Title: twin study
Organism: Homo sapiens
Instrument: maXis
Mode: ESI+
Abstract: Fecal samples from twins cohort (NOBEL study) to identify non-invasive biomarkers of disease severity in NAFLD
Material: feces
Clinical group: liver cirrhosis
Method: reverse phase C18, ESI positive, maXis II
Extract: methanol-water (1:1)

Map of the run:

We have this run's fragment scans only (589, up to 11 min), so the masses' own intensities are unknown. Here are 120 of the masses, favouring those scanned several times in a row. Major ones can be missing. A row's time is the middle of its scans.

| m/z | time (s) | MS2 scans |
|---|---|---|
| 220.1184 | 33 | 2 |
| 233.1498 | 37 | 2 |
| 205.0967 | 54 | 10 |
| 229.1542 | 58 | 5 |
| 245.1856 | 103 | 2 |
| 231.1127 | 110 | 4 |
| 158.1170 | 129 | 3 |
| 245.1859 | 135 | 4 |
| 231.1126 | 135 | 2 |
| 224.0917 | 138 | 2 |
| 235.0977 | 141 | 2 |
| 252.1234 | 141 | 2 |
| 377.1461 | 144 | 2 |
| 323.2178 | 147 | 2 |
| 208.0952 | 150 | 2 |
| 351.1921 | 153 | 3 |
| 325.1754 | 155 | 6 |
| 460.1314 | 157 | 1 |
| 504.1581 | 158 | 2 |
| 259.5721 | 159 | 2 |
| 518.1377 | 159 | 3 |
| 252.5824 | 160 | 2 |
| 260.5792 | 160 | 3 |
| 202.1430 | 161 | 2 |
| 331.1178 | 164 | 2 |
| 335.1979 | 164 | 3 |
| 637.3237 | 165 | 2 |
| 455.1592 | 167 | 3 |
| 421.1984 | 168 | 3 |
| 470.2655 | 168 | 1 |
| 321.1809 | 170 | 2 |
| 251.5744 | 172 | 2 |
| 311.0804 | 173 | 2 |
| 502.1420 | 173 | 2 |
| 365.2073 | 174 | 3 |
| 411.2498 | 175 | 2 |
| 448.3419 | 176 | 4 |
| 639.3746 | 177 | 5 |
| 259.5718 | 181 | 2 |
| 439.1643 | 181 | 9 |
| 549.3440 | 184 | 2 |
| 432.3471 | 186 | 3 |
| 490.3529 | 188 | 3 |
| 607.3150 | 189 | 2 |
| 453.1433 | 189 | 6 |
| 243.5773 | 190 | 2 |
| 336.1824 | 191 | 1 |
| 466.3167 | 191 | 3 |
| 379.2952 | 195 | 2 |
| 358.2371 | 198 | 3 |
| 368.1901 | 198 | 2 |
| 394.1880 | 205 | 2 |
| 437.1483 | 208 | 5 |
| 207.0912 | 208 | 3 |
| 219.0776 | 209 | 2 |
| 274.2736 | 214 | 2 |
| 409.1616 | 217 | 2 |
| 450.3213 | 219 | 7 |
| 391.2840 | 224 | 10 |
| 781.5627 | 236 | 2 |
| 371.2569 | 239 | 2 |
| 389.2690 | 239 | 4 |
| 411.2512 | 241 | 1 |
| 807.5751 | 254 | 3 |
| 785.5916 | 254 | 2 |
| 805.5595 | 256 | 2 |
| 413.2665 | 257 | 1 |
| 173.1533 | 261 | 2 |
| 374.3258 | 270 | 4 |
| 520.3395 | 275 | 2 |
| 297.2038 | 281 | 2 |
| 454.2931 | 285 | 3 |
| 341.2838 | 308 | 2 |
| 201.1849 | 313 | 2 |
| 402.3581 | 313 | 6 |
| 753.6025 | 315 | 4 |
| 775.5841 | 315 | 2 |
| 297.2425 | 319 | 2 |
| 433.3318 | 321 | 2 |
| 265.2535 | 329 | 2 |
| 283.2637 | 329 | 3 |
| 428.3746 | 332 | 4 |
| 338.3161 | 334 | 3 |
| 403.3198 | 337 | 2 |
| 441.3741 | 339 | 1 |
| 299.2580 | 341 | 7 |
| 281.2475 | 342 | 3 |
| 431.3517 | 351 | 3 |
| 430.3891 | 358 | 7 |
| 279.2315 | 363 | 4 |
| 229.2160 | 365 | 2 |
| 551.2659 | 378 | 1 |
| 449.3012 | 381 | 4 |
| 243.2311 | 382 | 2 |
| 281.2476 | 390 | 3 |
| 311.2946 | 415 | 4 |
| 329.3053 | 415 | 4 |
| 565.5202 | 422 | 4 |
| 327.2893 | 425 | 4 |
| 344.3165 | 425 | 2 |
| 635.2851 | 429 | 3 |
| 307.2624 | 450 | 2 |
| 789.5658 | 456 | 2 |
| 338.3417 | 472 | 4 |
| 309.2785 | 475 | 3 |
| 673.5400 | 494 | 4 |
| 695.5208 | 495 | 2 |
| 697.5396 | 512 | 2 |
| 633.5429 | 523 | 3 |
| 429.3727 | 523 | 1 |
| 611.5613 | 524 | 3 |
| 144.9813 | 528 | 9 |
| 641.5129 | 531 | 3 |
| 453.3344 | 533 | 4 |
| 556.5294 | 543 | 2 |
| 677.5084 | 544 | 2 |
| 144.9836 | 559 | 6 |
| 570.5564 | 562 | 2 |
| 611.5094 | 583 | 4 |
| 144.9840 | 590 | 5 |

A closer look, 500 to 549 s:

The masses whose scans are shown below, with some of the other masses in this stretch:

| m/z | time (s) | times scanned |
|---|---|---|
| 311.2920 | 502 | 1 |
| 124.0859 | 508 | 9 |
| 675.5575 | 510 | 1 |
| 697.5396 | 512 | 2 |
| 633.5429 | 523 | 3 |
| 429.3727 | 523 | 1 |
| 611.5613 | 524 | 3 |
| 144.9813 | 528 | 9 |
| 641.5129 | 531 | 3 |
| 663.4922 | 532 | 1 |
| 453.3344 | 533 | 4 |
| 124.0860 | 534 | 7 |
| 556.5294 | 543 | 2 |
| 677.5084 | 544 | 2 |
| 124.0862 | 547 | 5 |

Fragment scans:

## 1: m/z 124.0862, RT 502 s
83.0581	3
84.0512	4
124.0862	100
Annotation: Ion formula C6H10N3+; adduct and structure open. This scan alone may not settle the call.

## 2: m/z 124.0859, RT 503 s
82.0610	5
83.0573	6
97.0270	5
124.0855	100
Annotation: Ion formula C6H10N3+; adduct and structure open. This scan alone may not settle the call.

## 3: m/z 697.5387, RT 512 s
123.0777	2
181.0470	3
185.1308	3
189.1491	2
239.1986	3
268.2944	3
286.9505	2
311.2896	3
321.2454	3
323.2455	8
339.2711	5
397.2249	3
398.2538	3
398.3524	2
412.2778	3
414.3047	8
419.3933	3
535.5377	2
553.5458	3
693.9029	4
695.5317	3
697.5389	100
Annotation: Tentative composition C42H74NaO6+. This ion alone may not settle the call.

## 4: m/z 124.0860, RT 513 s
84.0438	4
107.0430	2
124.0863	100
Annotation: Ion formula C6H10N3+; adduct and structure open. This scan alone may not settle the call.

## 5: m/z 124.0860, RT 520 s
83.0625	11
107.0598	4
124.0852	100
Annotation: Ion formula C6H10N3+; adduct and structure open. This scan alone may not settle the call.

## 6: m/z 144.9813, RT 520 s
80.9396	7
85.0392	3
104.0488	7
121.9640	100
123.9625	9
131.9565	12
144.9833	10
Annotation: Likely inorganic or metal-containing ion.

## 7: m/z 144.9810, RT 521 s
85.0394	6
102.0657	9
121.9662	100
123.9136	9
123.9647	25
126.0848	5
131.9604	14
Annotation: Likely inorganic or metal-containing ion.

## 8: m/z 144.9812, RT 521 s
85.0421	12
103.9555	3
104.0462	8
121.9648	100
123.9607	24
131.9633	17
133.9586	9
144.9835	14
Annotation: Likely inorganic or metal-containing ion.

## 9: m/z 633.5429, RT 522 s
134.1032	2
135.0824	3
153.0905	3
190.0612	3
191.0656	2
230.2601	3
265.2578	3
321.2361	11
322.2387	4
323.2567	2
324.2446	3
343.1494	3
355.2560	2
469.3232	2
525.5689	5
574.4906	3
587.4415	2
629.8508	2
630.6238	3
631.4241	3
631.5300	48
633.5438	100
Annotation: Tentative composition C38H74NaO5+. This scan alone may not settle the call.

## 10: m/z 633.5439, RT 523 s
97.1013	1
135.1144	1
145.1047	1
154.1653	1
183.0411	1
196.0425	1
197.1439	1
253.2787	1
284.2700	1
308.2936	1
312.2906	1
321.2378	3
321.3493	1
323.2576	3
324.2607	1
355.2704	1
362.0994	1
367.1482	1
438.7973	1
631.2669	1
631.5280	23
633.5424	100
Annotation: Tentative composition C38H74NaO5+.

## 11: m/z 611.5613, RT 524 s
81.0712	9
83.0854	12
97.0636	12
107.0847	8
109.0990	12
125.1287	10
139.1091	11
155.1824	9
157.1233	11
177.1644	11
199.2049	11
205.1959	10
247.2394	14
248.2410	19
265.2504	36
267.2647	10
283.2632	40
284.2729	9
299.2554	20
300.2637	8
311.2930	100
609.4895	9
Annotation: Tentative composition C38H75O5+. This scan alone may not settle the call.
Fragment ions:
83.0854 C6H11+
97.0636 C6H9O+
107.0847 C8H11+
199.2049 C13H27O+
265.2504 C18H33O+
283.2632 C18H35O2+
299.2554 C18H35O3+
311.2930 C20H39O2+

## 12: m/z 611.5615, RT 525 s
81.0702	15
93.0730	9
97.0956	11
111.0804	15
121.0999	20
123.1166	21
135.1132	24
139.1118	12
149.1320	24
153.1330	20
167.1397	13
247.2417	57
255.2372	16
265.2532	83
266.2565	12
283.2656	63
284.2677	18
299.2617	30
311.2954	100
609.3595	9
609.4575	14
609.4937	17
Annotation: Tentative composition C38H75O5+. This scan alone may not settle the call.

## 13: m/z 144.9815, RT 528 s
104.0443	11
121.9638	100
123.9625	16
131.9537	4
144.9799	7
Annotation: Ion C2H7ClO3P+, likely [M+H]+ of C2H6ClO3P; structure open. Much of the strong signal is not assigned to this ion.

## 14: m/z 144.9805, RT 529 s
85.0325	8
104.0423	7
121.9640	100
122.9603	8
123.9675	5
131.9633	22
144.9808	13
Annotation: Likely inorganic or metal-containing ion.

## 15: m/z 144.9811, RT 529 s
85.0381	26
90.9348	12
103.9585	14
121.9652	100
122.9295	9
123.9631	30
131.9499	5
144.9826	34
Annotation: Tentative composition C2H7ClO3P+. This scan alone may not settle the call. Much of the strong signal is not assigned to this ion.

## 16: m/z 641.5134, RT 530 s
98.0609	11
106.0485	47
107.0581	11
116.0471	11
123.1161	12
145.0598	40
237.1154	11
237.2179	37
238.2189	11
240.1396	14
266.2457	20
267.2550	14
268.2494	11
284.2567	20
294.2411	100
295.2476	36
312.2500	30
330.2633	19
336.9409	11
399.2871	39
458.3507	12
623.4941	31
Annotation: Ion C36H69N2O7+, likely [M+H]+ of C36H68N2O7; structure open. This scan alone may not settle the call.
Ranked candidates for C36H68N2O7 [M+H]+:
CC(C)CCCCCCCCCCCC(=O)OC(CCCCCCCCCCC(C)C)CC(=O)NCC(=O)NC(CO)C(=O)O (0.13)
Topostin D (D640), CCCCCCCCCCCCCC(CC(=O)NCC(=O)NC(CO)C(=O)O)OC(=O)CCCCCCCCCCCC(C)C (0.12)
NAGlySer 15:0/16:0, CCCCCCCCCCCCCCC(=O)OC(CCCCCCCC)CCCCCCC(=O)NCC(=O)NC(CO)C(=O)O (0.11)
CCCCCCCCCCCCCC(=O)OC(CCCCCCCC)CCCCCCCC(=O)NCC(=O)NC(CO)C(=O)O (0.05)
other (0.59)
Fragment ions:
106.0485 C3H8NO3+
123.1161 C9H15+
145.0598 C5H9N2O3+
237.1154 C16H15NO+•
266.2457 C17H32NO+
284.2567 C17H34NO2+
294.2411 C18H32NO2+
330.2633 C18H36NO4+
623.4941 C36H67N2O6+ loss of H2O

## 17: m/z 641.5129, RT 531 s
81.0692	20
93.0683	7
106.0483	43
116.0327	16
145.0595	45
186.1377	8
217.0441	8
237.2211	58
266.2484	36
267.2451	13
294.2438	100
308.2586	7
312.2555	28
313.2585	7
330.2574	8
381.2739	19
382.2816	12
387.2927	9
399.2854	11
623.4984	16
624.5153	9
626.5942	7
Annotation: Ion formula C36H69N2O7+; adduct and structure open. Likely class: Carboxylic acids and derivatives.
Fragment ions:
81.0692 C6H9+
145.0595 C5H9N2O3+
217.0441 C7H9N2O6+
237.2211 C16H29O+
266.2484 C17H32NO+
308.2586 C19H34NO2+
312.2555 C21H32N2+•
381.2739 C21H37N2O4+
382.2816 C21H38N2O4+•
399.2854 C21H39N2O5+
623.4984 C36H67N2O6+ loss of H2O

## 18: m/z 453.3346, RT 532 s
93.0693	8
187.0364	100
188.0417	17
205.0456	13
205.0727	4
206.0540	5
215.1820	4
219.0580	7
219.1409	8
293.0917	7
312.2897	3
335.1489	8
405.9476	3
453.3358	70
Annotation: Tentative composition C30H45O3+. This scan alone may not settle the call. Much of the strong signal is not assigned to this ion.

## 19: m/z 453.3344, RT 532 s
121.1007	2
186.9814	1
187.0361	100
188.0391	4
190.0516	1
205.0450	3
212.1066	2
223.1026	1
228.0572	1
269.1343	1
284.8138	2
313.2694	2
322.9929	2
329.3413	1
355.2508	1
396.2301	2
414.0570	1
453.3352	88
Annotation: Tentative composition C28H46NaO3+.
Ranked candidates for C28H46O3 [M+Na]+:
Cc1c(O)cc2c(c1C=O)OC(C)(CCCC(C)CCCC(C)CCCC(C)C)CC2 (0.11)
Cc1cc(O)c(C=O)c2c1OC(C)(CCCC(C)CCCC(C)CCCC(C)C)CC2 (0.10)
CC(=O)c1c(O)ccc2c1OC(C)(CCCC(C)CCCC(C)CCCC(C)C)CC2 (0.06)
CC(=O)c1cc2c(cc1O)OC(C)(CCCC(C)CCCC(C)CCCC(C)C)CC2 (0.04)
other (0.69)
Fragment ions:
187.0361 C9H8NaO3+
453.3352 C28H46NaO3+ (precursor)

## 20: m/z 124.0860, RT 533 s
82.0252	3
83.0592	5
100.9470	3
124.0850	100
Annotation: Ion formula C6H10N3+; adduct and structure open. This scan alone may not settle the call.

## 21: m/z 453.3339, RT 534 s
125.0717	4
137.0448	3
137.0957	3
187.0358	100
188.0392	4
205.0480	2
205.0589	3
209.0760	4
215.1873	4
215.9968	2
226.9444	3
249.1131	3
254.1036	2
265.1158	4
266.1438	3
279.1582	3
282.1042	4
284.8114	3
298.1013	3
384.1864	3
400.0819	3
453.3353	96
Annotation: Tentative composition C30H45O3+. This scan alone may not settle the call. Much of the strong signal is not assigned to this ion.

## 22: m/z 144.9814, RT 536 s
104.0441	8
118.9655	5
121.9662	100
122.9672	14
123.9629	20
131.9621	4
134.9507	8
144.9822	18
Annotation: Likely inorganic or metal-containing ion.

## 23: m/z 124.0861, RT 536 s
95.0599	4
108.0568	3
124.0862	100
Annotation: Ion C6H10N3+, likely [M+H]+ of C6H9N3; structure open. This scan alone may not settle the call.
Ranked candidates for C6H9N3 [M+H]+:
2,5-dimethylpyrimidin-4-amine, Cc1ncc(C)c(N)n1 (0.10)
3,3'-Iminobispropanenitrile, N#CCCNCCC#N (0.05)
2,3,7,8-tetrahydro-[1,2,4]triazolo[4,3-a]pyridine, C1=CN2CNN=C2CC1 (0.04)
other (0.81)
Fragment ions:
95.0599 C5H7N2+ loss of CH3N
124.0862 C6H10N3+ (precursor)

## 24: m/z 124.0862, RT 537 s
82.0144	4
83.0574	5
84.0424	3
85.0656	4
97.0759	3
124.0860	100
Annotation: Tentative composition C6H10N3+.

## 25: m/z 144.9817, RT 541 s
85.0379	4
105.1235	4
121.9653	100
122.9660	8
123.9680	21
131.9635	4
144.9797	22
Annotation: Likely inorganic or metal-containing ion.

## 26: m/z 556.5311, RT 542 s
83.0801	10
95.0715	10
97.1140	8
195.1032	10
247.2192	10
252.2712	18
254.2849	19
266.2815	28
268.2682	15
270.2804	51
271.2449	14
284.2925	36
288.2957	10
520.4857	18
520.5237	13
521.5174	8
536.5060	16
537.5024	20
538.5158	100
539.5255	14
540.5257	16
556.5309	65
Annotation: A weak lead: Cer 34:0;O3, C34H69NO4, [M+H]+.
Fragment ions:
254.2849 C17H36N+
266.2815 C18H36N+
284.2925 C18H38NO+
538.5158 C34H68NO3+ loss of H2O
556.5309 C34H70NO4+ (precursor)

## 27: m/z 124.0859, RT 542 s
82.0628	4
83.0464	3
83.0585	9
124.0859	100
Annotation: Ion formula C6H10N3+; adduct and structure open. This scan alone may not settle the call.

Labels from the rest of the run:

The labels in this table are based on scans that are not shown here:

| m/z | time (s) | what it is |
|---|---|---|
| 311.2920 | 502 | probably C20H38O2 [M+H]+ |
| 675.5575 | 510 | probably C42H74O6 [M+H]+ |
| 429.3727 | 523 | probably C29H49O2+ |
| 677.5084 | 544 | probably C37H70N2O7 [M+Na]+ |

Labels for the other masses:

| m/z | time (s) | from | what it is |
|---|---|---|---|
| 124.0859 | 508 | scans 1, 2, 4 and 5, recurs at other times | probably C6H10N3+ (perhaps background, or a peak's tail) |
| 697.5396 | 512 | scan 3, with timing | probably [M+Na]+ of the molecule that gives 675.5575 (C42H74O6) |
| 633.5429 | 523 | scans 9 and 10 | tentatively C38H74NaO5+ |
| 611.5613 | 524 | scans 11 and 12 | tentatively C38H75O5+ |
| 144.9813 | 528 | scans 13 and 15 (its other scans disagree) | probably C2H6ClO3P [M+H]+ (the spectrum may be mixed) |
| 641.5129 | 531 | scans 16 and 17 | probably C36H68N2O7 [M+H]+ |
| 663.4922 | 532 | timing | probably [M+Na]+ of the molecule that gives 641.5129 (C36H68N2O7) |
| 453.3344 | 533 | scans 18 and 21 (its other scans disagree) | tentatively C30H45O3+ (the spectrum may be mixed) |
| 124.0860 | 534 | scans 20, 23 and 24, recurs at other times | probably C6H9N3 [M+H]+ (perhaps background, or a peak's tail) |
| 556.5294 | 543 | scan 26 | tentatively Cer 34:0;O3, C34H69NO4 [M+H]+ |
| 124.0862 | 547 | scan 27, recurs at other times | probably C6H10N3+ (perhaps background, or a peak's tail) |

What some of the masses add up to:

- At 510 s, 2 masses probably come from one molecule, C42H74O6: 675.5575 [M+H]+ and 697.5396 [M+Na]+.
- At 531 s, 2 masses probably come from one molecule, C36H68N2O7: 641.5129 [M+H]+ and 663.4922 [M+Na]+.